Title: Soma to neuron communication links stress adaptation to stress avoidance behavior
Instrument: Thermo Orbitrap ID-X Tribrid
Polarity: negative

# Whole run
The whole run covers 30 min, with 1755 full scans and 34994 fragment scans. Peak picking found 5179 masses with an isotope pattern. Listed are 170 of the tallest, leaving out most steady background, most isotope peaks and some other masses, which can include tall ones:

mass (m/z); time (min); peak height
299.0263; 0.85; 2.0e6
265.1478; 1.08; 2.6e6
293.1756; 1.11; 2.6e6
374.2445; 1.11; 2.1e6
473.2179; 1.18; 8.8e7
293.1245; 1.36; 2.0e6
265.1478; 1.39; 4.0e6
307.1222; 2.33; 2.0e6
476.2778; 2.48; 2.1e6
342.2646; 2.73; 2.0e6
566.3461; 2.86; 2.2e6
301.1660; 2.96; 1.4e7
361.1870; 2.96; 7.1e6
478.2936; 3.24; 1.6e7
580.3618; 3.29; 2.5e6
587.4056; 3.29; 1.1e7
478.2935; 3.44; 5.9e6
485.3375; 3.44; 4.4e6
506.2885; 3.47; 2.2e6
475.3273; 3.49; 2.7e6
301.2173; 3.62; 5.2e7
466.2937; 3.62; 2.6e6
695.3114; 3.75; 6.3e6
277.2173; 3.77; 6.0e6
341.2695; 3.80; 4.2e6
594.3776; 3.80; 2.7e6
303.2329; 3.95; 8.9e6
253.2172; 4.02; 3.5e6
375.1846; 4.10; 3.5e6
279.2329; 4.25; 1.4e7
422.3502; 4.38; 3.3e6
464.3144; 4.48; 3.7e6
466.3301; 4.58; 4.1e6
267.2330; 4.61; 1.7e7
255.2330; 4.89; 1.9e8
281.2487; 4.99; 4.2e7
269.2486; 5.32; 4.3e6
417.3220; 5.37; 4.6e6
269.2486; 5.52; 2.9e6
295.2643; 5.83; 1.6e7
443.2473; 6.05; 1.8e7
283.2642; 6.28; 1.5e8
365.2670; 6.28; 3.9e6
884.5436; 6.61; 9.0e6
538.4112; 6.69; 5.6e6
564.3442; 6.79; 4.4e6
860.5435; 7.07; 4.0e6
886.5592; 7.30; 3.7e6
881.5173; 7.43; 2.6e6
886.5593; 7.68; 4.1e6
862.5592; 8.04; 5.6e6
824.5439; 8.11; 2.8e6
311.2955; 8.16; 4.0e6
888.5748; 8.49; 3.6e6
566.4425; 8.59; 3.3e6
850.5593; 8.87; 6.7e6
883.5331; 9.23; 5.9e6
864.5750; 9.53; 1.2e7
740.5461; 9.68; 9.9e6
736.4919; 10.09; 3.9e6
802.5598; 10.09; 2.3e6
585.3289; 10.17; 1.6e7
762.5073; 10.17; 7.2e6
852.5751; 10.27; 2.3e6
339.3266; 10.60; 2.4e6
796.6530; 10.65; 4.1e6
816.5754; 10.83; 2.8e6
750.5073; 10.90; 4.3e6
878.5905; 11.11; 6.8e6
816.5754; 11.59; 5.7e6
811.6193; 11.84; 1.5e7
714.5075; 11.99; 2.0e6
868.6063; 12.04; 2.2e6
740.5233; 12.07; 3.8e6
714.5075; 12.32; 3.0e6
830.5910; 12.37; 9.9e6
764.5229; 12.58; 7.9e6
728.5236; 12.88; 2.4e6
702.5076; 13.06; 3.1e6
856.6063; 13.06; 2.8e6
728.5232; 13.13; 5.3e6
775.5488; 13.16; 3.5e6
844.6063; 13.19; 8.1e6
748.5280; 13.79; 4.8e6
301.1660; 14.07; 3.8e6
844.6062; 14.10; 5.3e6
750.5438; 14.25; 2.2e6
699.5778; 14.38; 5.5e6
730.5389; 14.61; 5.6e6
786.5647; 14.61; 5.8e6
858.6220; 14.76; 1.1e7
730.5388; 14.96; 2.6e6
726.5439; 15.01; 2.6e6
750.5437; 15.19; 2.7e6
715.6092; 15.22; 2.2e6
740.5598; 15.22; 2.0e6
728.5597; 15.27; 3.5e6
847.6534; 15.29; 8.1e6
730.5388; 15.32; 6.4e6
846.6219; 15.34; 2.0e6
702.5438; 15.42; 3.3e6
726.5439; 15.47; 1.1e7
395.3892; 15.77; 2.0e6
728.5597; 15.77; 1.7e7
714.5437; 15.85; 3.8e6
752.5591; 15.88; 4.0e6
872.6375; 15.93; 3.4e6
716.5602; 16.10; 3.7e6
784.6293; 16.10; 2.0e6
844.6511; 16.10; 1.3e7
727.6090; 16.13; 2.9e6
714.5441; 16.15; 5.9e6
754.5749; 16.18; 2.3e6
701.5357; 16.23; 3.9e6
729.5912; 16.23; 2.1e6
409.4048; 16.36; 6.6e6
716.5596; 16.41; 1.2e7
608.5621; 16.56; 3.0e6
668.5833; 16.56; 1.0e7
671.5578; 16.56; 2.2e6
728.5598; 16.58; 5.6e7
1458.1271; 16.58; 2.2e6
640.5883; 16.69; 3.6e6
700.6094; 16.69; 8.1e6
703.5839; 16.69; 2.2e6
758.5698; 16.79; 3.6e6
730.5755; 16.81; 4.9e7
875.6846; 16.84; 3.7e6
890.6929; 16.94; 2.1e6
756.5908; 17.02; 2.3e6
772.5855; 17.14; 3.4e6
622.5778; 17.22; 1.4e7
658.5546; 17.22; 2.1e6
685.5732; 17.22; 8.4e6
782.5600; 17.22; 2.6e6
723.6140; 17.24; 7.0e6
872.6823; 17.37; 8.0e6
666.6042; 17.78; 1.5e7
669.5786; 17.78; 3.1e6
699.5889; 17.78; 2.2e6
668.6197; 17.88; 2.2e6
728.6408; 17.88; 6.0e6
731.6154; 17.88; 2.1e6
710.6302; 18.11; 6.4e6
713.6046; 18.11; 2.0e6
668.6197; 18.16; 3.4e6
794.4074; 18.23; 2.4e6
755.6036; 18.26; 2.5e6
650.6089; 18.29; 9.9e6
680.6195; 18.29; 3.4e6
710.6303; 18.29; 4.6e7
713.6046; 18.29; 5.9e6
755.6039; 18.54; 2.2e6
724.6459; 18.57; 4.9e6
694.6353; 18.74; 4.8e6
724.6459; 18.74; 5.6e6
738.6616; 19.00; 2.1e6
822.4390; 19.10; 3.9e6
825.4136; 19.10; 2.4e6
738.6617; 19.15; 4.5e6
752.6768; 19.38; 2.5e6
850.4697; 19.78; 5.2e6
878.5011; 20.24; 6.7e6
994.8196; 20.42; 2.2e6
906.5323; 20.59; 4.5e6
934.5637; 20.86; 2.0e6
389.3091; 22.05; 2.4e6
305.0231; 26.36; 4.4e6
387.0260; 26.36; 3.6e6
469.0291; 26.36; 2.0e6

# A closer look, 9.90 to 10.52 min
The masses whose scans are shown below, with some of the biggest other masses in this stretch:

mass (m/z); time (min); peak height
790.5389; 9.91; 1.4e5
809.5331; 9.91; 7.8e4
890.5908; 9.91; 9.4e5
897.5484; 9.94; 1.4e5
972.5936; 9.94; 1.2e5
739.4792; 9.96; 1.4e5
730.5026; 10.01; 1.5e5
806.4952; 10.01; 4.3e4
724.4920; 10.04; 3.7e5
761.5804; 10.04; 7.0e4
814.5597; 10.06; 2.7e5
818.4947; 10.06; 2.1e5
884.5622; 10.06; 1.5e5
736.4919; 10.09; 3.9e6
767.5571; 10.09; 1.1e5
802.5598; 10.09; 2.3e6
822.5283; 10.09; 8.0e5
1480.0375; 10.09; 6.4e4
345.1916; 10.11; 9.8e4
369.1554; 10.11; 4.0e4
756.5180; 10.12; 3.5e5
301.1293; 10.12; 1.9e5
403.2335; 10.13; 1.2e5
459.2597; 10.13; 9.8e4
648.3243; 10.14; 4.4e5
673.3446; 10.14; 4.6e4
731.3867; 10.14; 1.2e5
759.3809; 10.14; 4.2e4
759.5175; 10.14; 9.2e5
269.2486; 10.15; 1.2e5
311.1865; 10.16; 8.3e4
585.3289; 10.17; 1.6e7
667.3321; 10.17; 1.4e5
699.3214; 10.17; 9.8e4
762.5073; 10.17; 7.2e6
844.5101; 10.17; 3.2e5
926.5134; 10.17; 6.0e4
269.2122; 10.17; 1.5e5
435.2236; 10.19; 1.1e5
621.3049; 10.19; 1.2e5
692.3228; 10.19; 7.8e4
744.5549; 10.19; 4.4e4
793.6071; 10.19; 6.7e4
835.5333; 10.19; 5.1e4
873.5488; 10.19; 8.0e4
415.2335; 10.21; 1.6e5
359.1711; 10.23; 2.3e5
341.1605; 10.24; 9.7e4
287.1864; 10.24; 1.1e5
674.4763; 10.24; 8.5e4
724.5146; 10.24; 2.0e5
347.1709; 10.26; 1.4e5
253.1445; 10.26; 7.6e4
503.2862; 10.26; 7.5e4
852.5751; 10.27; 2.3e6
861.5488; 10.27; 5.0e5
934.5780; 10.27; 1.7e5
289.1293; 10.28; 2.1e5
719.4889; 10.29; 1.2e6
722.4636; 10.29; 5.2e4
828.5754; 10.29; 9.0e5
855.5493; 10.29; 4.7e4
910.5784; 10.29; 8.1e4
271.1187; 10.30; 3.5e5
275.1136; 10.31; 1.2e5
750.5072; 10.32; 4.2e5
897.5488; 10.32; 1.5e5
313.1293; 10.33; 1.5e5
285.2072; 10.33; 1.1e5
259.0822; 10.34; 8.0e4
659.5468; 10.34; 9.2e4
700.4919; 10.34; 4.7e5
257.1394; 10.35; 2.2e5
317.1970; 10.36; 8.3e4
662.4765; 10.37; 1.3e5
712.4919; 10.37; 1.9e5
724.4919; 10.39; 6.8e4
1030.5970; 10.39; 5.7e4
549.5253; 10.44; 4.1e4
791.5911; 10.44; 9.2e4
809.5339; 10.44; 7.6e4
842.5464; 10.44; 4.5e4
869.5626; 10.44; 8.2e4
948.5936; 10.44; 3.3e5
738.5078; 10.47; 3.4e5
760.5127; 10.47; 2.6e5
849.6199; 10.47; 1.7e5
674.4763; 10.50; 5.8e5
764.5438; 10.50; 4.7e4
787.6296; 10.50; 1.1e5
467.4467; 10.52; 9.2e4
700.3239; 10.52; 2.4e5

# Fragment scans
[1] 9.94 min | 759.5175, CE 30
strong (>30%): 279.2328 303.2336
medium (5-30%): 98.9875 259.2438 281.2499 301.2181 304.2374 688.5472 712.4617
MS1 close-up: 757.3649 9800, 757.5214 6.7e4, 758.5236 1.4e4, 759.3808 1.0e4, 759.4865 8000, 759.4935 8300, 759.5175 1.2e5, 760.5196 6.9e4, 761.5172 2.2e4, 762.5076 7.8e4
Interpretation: Best ion formula, uncertain: C41H76O10P-. (p = 0.59).
Peak formulas, by exact mass: 259.2438 = C19H31- | 279.2328 = C18H31O2- | 301.2181 = C20H29O2- | 303.2336 = C20H31O2-

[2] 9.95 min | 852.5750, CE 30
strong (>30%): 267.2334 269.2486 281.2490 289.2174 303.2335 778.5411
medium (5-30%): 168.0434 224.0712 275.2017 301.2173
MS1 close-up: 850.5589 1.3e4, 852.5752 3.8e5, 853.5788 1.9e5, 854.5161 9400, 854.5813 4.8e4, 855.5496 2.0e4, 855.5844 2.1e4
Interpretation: Level 3: PC 37:5 | C45H80NO8P | [M+CH3COO]-.
Peak formulas, by exact mass: 168.0434 = C4H11NO4P- | 224.0712 = C14H10NO2- | 267.2334 = C17H31O2- | 269.2486 = C17H33O2- | 275.2017 = C18H27O2- | 281.2490 = C18H33O2- | 289.2174 = C19H29O2- | 301.2173 = C20H29O2- | 303.2335 = C20H31O2- | 778.5411 = C44H77NO8P- (C3H6O2 lost)

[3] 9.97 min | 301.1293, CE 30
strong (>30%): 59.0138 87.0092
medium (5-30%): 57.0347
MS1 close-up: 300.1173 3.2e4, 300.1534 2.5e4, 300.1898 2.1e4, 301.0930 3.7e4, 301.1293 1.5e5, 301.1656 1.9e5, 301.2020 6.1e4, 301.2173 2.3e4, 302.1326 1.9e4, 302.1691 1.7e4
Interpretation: Composition C14H21O7-; not identified further. (p = 0.98).
Peak formulas, by exact mass: 57.0347 = C3H5O- | 59.0138 = C2H3O2- | 87.0092 = C3H3O3-

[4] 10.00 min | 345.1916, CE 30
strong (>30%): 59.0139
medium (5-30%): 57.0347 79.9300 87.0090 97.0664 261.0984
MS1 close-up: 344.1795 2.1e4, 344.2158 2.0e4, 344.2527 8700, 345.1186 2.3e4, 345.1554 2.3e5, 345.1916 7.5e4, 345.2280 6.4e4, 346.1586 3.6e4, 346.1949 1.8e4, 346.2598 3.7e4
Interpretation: Composition C17H29O7-; not identified further. (p = 0.98).
Peak formulas, by exact mass: 57.0347 = C3H5O- | 59.0139 = C2H3O2- | 87.0090 = C3H3O3- | 97.0664 = C6H9O- | 261.0984 = C11H17O7- (C6H12 lost)

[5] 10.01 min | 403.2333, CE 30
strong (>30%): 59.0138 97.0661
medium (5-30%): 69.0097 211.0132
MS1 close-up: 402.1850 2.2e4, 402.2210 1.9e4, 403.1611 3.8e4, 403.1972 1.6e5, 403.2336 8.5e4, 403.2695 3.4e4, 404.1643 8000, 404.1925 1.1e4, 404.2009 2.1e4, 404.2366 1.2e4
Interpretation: Composition C20H35O8-; not identified further. (p = 0.92).
Peak formulas, by exact mass: 59.0138 = C2H3O2- | 97.0661 = C6H9O-

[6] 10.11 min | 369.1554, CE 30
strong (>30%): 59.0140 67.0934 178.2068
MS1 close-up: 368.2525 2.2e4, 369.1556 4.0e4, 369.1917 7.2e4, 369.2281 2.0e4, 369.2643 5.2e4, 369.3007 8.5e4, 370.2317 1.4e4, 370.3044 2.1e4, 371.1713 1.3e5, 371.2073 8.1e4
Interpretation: Best ion formula, uncertain: C18H25O8-. Another ion of the same compound would help confirm this. The spectrum may be mixed.

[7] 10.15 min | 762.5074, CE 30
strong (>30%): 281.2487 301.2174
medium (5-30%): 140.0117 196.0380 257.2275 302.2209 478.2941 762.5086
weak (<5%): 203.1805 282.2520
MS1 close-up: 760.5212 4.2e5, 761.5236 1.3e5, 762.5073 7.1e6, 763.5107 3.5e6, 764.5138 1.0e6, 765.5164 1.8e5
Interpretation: phosphatidylethanolamine; PE 18:1_20:5; C43H74NO8P; [M-H]-. Chain lengths come from the fragments; sn-positions and double-bond positions are open.
Peak formulas, by exact mass: 140.0117 = C2H7NO4P- | 196.0380 = C5H11NO5P- | 257.2275 = C19H29- | 281.2487 = C18H33O2- | 301.2174 = C20H29O2- | 478.2941 = C23H45NO7P- | 762.5086 = precursor

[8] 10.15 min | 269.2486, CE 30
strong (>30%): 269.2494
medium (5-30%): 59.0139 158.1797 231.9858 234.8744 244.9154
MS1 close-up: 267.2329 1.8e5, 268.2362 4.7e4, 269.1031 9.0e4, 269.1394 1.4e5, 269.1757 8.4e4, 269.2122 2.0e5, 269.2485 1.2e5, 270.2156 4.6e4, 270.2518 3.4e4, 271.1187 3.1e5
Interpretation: Best ion formula, uncertain: C17H33O2-. A better scan would help confirm this. The spectrum may be mixed.

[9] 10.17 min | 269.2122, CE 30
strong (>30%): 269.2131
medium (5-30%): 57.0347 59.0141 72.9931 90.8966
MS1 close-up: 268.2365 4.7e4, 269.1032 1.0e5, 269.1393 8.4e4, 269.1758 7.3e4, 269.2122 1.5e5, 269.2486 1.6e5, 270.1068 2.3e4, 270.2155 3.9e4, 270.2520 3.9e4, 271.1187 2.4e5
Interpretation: Best ion formula, uncertain: C16H29O3-. (p = 0.88) The spectrum may be mixed.
Peak formulas, by exact mass: 57.0347 = C3H5O- | 59.0141 = C2H3O2- | 72.9931 = C2HO3- (C14H28 lost) | 269.2131 = precursor

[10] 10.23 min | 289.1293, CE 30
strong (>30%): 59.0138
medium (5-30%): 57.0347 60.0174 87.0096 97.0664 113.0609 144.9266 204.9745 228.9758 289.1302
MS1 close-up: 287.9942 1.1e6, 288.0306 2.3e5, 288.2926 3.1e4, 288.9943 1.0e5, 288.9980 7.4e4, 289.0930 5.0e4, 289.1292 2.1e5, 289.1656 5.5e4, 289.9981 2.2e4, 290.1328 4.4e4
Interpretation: Best ion formula, uncertain: C13H21O7-. (p = 0.80) The spectrum may be mixed.
Peak formulas, by exact mass: 57.0347 = C3H5O- | 59.0138 = C2H3O2- | 87.0096 = C3H3O3- | 97.0664 = C6H9O- (C7H12O6 lost) | 113.0609 = C6H9O2- (C7H12O5 lost) | 289.1302 = precursor

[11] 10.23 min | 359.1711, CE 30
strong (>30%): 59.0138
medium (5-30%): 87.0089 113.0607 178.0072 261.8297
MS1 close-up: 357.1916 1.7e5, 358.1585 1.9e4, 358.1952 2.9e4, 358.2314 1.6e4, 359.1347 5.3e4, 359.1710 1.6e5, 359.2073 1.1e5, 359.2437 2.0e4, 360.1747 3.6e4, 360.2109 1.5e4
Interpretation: Best ion formula, uncertain: C17H27O8-. (p = 0.75) The spectrum may be mixed.
Peak formulas, by exact mass: 59.0138 = C2H3O2- | 87.0089 = C3H3O3- | 113.0607 = C6H9O2-

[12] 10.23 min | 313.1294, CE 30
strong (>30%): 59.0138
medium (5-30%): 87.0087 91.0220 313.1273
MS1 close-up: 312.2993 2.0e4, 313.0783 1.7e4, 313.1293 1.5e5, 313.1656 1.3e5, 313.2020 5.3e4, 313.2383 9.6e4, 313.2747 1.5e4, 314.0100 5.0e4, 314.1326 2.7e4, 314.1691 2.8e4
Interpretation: Best ion formula, uncertain: C15H21O7-. A better scan would help confirm this. (p = 0.85) The spectrum may be mixed.
Peak formulas, by exact mass: 59.0138 = C2H3O2- | 87.0087 = C3H3O3- | 313.1273 = precursor

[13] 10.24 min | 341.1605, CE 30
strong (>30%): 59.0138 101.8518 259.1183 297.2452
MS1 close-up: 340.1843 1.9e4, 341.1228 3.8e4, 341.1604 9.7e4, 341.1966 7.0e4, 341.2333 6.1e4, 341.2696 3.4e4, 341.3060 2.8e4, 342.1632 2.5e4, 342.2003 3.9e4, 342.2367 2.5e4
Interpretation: Best ion formula, uncertain: C17H25O7-. (p = 0.53) The spectrum may be mixed.
Peak formulas, by exact mass: 59.0138 = C2H3O2- | 259.1183 = C12H19O6- (C5H6O lost)

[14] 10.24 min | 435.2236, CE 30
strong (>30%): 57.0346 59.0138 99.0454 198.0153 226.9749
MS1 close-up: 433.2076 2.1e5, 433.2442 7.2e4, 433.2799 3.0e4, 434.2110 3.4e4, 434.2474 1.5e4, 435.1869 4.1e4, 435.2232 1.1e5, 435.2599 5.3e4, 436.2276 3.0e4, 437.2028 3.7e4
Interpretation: Best ion formula, uncertain: C20H35O10-. A better scan would help confirm this. (p = 0.81).
Peak formulas, by exact mass: 57.0346 = C3H5O- | 59.0138 = C2H3O2- | 99.0454 = C5H7O2-

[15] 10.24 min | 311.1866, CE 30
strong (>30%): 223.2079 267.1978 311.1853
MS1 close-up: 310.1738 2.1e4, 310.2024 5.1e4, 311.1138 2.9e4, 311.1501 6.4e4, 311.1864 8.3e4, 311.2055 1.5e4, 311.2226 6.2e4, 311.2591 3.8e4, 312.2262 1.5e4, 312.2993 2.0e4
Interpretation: Composition C17H27O5-; not identified further. The spectrum may be mixed.

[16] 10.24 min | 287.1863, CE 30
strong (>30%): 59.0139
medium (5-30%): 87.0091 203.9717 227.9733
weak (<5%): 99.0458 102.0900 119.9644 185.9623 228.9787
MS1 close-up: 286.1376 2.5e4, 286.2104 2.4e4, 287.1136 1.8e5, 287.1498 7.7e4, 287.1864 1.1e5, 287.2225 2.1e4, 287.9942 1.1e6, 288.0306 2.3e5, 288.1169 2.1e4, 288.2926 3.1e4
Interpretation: Best ion formula, uncertain: C15H27O5-. Another ion of the same compound would help confirm this. (p = 0.85) The spectrum may be mixed.
Peak formulas, by exact mass: 59.0139 = C2H3O2- | 87.0091 = C3H3O3-

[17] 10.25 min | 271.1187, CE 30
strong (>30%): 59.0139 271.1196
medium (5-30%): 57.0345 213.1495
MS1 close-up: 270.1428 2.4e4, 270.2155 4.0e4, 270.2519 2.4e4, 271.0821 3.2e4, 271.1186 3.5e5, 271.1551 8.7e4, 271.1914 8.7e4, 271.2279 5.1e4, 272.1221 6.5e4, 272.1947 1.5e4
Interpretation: Composition C13H19O6-; not identified further. A better scan would help confirm this. (p = 0.97).
Peak formulas, by exact mass: 57.0345 = C3H5O- | 59.0139 = C2H3O2- | 271.1196 = precursor

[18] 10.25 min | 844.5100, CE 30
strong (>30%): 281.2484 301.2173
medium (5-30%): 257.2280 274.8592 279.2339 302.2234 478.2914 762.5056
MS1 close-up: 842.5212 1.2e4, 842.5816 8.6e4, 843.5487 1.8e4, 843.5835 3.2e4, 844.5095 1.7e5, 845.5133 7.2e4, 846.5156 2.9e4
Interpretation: Elutes with scan 7, and together they fit one molecule, C43H74NO8P, as [M-H]- there and [M-H+CH3COONa]- here. The ion is then C45H76NNaO10P-.
Peak formulas, by exact mass: 257.2280 = C19H29- | 279.2339 = C18H31O2- | 281.2484 = C18H33O2- | 301.2173 = C20H29O2- | 478.2914 = C21H46NNaO7P- | 762.5056 = C41H74NNaO8P- (C4H2O2 lost)

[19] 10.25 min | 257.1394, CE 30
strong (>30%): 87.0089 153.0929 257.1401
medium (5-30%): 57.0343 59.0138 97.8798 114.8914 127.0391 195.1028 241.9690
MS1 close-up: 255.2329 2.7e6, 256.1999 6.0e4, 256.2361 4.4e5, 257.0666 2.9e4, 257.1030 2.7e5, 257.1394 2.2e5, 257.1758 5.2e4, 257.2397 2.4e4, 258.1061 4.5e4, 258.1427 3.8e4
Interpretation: Best ion formula, uncertain: C13H21O5-. (p = 0.65) The spectrum may be mixed.
Peak formulas, by exact mass: 57.0343 = C3H5O- | 59.0138 = C2H3O2- (C11H18O3 lost) | 87.0089 = C3H3O3- (C10H18O2 lost) | 153.0929 = C9H13O2- (C4H8O3 lost) | 195.1028 = C11H15O3- (C2H6O2 lost) | 257.1401 = precursor

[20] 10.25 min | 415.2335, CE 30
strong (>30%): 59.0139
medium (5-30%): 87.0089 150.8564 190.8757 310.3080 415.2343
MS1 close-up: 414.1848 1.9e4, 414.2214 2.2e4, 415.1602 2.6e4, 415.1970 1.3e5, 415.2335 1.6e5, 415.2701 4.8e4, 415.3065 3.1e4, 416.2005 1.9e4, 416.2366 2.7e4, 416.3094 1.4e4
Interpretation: Best ion formula, uncertain: C21H35O8-. (p = 0.90) The spectrum may be mixed.
Peak formulas, by exact mass: 59.0139 = C2H3O2- | 87.0089 = C3H3O3- | 415.2343 = precursor

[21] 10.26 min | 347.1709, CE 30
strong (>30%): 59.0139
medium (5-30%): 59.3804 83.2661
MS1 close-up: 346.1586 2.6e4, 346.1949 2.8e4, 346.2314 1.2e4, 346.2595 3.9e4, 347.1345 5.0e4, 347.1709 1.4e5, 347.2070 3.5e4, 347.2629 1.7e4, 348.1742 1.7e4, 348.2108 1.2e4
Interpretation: Composition C16H27O8-; not identified further. A better scan would help confirm this. (p = 0.96).
Peak formulas, by exact mass: 59.0139 = C2H3O2-

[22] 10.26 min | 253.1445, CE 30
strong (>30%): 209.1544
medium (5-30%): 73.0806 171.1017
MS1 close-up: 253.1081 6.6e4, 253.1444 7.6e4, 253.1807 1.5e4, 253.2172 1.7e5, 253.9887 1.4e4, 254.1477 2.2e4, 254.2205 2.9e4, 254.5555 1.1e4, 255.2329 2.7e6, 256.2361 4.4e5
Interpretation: Likely formula C14H22O4 ([M-H]-, ion C14H21O4-). (p = 0.86) The spectrum may be mixed.
Candidates for C14H22O4 [M-H]-, with the chance of each: C=C1C(=O)OC(CCCCCCCC)C1C(=O)O, p=0.26 | 4-methyl-2-octyl-5-oxo-2H-furan-3-carboxylic acid, CCCCCCCCC1OC(=O)C(C)=C1C(=O)O, p=0.05 | something else, p=0.69
Peak formulas, by exact mass: 209.1544 = C13H21O2- (CO2 lost)

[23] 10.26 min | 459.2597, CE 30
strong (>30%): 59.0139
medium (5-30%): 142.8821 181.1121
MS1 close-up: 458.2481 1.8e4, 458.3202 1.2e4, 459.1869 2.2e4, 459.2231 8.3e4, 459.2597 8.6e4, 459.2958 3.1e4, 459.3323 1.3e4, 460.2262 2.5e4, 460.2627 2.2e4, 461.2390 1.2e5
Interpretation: Best ion formula, uncertain: C23H39O9-. A better scan would help confirm this. (p = 0.88) The spectrum may be mixed.
Peak formulas, by exact mass: 59.0139 = C2H3O2-

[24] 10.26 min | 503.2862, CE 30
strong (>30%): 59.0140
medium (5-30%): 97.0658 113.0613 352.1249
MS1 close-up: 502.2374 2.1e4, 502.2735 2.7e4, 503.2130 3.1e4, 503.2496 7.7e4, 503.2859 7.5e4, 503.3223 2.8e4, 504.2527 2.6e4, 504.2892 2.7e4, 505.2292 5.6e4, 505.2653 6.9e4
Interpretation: Best ion formula, uncertain: C25H43O10-. Another ion of the same compound would help confirm this. (p = 0.87) The spectrum may be mixed.
Peak formulas, by exact mass: 59.0140 = C2H3O2- | 97.0658 = C6H9O- | 113.0613 = C6H9O2-

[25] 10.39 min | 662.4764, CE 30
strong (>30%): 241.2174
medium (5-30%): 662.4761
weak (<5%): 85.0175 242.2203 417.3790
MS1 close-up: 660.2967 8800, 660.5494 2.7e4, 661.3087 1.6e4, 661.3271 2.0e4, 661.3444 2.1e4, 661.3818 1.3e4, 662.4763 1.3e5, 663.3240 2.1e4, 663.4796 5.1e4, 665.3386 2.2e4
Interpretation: Likely formula C35H70NO8P ([M-H]-, ion C35H69NO8P-). (p = 0.92). Class: Glycerophospholipids.
Peak formulas, by exact mass: 241.2174 = C15H29O2- | 662.4761 = precursor

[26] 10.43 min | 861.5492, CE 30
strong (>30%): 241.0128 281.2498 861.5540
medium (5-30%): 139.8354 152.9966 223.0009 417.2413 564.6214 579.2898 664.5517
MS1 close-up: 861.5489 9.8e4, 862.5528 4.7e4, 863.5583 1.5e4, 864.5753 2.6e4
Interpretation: The fragments point to phosphatidylinositol: PI 18:1_18:1, C45H83O13P, [M-H]-. Double-bond positions are not determined.
Peak formulas, by exact mass: 152.9966 = C3H6O5P- | 223.0009 = C6H8O7P- | 241.0128 = C6H10O8P- | 417.2413 = C21H38O6P- | 861.5540 = precursor

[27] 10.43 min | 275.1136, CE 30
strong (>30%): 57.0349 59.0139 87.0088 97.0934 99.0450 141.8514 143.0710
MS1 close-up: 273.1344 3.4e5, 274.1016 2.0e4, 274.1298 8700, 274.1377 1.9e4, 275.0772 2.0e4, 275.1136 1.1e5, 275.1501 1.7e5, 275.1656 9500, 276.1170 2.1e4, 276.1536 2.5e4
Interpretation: Composition C12H19O7-; not identified further. A better scan would help confirm this. (p = 0.91) The spectrum may be mixed.
Peak formulas, by exact mass: 57.0349 = C3H5O- | 59.0139 = C2H3O2- | 87.0088 = C3H3O3- (C9H16O4 lost) | 99.0450 = C5H7O2- (C7H12O5 lost) | 143.0710 = C7H11O3- (C5H8O4 lost)

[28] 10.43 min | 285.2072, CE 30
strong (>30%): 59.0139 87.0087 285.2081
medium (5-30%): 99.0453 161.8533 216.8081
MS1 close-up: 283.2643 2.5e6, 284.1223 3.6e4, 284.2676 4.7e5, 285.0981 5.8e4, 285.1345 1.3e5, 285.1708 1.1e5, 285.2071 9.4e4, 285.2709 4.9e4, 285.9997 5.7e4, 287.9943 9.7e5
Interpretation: Composition C16H29O4-; not identified further. (p = 0.94).
Peak formulas, by exact mass: 59.0139 = C2H3O2- | 87.0087 = C3H3O3- (C13H26O lost) | 99.0453 = C5H7O2- (C11H22O2 lost) | 285.2081 = precursor

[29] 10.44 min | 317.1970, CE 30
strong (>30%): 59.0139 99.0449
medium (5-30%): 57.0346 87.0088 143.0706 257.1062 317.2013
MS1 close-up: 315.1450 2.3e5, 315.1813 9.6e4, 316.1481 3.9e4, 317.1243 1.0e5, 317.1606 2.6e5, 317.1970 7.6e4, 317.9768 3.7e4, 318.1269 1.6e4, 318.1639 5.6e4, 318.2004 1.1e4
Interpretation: Composition C16H29O6-; not identified further. (p = 0.98).
Peak formulas, by exact mass: 57.0346 = C3H5O- | 59.0139 = C2H3O2- | 87.0088 = C3H3O3- | 99.0449 = C5H7O2- | 143.0706 = C7H11O3- (C9H18O3 lost)

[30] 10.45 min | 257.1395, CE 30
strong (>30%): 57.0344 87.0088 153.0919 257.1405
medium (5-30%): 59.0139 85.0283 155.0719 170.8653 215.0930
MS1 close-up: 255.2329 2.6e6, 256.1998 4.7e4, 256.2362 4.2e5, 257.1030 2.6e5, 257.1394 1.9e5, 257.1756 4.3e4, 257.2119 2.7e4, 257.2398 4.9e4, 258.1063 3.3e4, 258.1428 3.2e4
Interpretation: Composition C13H21O5-; not identified further. (p = 0.96).
Peak formulas, by exact mass: 57.0344 = C3H5O- | 59.0139 = C2H3O2- (C11H18O3 lost) | 87.0088 = C3H3O3- (C10H18O2 lost) | 153.0919 = C9H13O2- (C4H8O3 lost) | 155.0719 = C8H11O3- (C5H10O2 lost) | 215.0930 = C10H15O5- (C3H6 lost) | 257.1405 = precursor

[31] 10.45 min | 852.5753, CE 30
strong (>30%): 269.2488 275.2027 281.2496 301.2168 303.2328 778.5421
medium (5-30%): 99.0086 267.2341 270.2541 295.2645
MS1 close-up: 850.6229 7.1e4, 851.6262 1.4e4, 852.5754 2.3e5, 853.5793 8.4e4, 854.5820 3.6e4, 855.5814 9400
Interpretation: PC 37:5, C45H80NO8P, [M+CH3COO]-; phosphatidylcholine by its class-specific fragments.
Peak formulas, by exact mass: 99.0086 = C4H3O3- | 269.2488 = C17H33O2- | 275.2027 = C18H27O2- | 281.2496 = C18H33O2- | 295.2645 = C19H35O2- | 301.2168 = C20H29O2- | 303.2328 = C20H31O2-

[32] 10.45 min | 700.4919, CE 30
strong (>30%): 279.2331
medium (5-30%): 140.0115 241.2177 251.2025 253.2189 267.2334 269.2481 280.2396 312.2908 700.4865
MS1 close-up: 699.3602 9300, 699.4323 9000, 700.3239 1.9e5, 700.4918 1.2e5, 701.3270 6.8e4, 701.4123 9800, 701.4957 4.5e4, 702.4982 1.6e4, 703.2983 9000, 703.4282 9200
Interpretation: Best ion formula, uncertain: C38H71NO8P-.
Peak formulas, by exact mass: 140.0115 = C2H7NO4P- | 241.2177 = C15H29O2- | 251.2025 = C16H27O2- | 267.2334 = C17H31O2- | 269.2481 = C17H33O2- | 279.2331 = C18H31O2- | 312.2908 = C19H38NO2- | 700.4865 = precursor

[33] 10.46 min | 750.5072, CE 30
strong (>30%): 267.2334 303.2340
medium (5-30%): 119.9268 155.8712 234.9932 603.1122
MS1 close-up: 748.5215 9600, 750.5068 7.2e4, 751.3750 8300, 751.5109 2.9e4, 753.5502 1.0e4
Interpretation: Likely formula C42H74NO8P ([M-H]-, ion C42H73NO8P-). (p = 0.91). Class: Glycerophospholipids.
Peak formulas, by exact mass: 267.2334 = C17H31O2- | 303.2340 = C20H31O2-

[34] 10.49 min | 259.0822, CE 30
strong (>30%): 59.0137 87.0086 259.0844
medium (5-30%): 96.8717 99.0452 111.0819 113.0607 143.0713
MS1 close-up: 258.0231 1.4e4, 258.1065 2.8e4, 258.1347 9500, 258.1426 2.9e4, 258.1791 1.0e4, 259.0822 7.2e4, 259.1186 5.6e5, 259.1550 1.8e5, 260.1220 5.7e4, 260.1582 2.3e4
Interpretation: Composition C11H15O7-; not identified further. (p = 0.99).
Peak formulas, by exact mass: 59.0137 = C2H3O2- | 87.0086 = C3H3O3- (C8H12O4 lost) | 99.0452 = C5H7O2- (C6H8O5 lost) | 111.0819 = C7H11O- (C4H4O6 lost) | 113.0607 = C6H9O2- (C5H6O5 lost) | 143.0713 = C7H11O3- (C4H4O4 lost) | 259.0844 = precursor

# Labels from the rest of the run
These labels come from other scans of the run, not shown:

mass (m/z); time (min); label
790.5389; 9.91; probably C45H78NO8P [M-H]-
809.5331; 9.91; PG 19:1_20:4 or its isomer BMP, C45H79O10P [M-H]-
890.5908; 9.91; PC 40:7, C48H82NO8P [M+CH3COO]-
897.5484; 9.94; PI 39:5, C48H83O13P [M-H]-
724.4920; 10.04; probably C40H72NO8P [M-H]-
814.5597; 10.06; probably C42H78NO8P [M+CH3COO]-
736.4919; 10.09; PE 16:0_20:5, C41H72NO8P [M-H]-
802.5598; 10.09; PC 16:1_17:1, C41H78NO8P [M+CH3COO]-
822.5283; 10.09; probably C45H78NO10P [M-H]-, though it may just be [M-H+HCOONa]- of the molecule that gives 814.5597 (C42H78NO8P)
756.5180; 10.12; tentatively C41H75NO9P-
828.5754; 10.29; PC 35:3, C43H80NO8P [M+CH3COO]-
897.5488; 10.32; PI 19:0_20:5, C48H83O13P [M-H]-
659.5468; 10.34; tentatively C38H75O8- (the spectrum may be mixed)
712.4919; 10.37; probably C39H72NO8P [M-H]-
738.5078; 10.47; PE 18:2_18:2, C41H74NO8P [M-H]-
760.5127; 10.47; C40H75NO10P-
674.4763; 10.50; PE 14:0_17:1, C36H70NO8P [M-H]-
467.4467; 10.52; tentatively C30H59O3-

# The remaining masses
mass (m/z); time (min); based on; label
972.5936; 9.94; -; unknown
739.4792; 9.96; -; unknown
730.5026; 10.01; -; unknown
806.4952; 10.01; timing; probably [M-H+CH3COONa]- of the molecule that gives 724.4920 (C40H72NO8P)
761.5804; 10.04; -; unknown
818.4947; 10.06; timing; probably [M-H+CH3COONa]- of the molecule that gives 736.4919 (PE 16:0_20:5)
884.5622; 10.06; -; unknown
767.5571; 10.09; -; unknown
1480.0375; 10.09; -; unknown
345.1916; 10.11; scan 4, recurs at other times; C17H29O7- (perhaps background, or a peak's tail)
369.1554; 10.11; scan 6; tentatively C18H25O8- (the spectrum may be mixed)
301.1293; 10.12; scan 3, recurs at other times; C14H21O7- (perhaps background, or a peak's tail)
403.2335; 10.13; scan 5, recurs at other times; C20H35O8- (perhaps background, or a peak's tail)
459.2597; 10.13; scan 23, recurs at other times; tentatively C23H39O9- (the spectrum may be mixed) (perhaps background, or a peak's tail)
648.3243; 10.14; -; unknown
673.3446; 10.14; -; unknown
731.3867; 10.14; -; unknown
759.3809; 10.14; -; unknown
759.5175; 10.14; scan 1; tentatively C41H76O10P-
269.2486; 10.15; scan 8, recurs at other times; tentatively C17H33O2- (the spectrum may be mixed) (perhaps background, or a peak's tail)
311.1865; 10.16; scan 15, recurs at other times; probably C17H27O5- (the spectrum may be mixed) (perhaps background, or a peak's tail)
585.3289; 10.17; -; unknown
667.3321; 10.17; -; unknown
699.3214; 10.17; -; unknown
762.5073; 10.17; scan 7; PE 18:1_20:5, C43H74NO8P [M-H]-
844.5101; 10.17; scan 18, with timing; probably [M-H+CH3COONa]- of the molecule that gives 762.5073 (PE 18:1_20:5)
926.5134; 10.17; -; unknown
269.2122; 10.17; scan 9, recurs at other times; tentatively C16H29O3- (the spectrum may be mixed) (perhaps background, or a peak's tail)
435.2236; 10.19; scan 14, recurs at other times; tentatively C20H35O10- (perhaps background, or a peak's tail)
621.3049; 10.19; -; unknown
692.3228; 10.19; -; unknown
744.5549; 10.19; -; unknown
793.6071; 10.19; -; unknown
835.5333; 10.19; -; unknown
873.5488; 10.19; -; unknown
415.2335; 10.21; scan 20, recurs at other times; tentatively C21H35O8- (the spectrum may be mixed) (perhaps background, or a peak's tail)
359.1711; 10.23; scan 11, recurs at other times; tentatively C17H27O8- (the spectrum may be mixed) (perhaps background, or a peak's tail)
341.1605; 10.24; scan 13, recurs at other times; tentatively C17H25O7- (the spectrum may be mixed) (perhaps background, or a peak's tail)
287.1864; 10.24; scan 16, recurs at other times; tentatively C15H27O5- (the spectrum may be mixed) (perhaps background, or a peak's tail)
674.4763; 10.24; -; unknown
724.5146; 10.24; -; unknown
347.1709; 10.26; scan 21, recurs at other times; probably C16H27O8- (perhaps background, or a peak's tail)
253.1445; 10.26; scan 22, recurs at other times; probably C14H22O4 [M-H]- (the spectrum may be mixed) (perhaps background, or a peak's tail)
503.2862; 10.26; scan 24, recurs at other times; tentatively C25H43O10- (the spectrum may be mixed) (perhaps background, or a peak's tail)
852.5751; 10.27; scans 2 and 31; PC 37:5, C45H80NO8P [M+CH3COO]-
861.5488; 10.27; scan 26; PI 18:1_18:1, C45H83O13P [M-H]-
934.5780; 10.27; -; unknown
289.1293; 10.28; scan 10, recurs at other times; tentatively C13H21O7- (the spectrum may be mixed) (perhaps background, or a peak's tail)
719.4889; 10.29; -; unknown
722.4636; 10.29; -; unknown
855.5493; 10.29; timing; probably [M+NO3]- of the molecule that gives 852.5751 (PC 37:5)
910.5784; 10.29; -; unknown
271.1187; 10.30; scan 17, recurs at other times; probably C13H19O6- (perhaps background, or a peak's tail)
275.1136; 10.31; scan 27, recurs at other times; probably C12H19O7- (the spectrum may be mixed) (perhaps background, or a peak's tail)
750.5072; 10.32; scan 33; probably C42H74NO8P [M-H]-
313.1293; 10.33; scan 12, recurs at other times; tentatively C15H21O7- (the spectrum may be mixed) (perhaps background, or a peak's tail)
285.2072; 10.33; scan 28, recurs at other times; C16H29O4- (perhaps background, or a peak's tail)
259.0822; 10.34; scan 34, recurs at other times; C11H15O7- (perhaps background, or a peak's tail)
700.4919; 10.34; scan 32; tentatively C38H71NO8P-
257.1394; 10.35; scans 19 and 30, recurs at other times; tentatively C13H21O5- (the spectrum may be mixed) (perhaps background, or a peak's tail)
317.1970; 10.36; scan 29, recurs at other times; C16H29O6- (perhaps background, or a peak's tail)
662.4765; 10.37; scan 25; probably C35H70NO8P [M-H]-
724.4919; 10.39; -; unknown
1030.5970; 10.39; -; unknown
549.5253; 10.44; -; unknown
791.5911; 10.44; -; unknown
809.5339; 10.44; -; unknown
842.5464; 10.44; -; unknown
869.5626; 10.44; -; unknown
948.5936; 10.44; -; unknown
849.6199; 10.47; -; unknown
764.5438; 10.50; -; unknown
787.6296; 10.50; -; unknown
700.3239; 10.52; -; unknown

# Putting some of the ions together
- At 10.04 min, 2 masses probably come from one molecule, C40H72NO8P: 724.4920 [M-H]- and 806.4952 [M-H+CH3COONa]-.
- At 10.09 min, 2 masses probably come from one molecule, PE 16:0_20:5 (C41H72NO8P): 736.4919 [M-H]- and 818.4947 [M-H+CH3COONa]-.
- At 10.17 min, 2 masses probably come from one molecule, PE 18:1_20:5 (C43H74NO8P): 762.5073 [M-H]- and 844.5101 [M-H+CH3COONa]-.
- At 10.27 min, 2 masses probably come from one molecule, PC 37:5 (C45H80NO8P): 852.5751 [M+CH3COO]- and 855.5493 [M+NO3]-.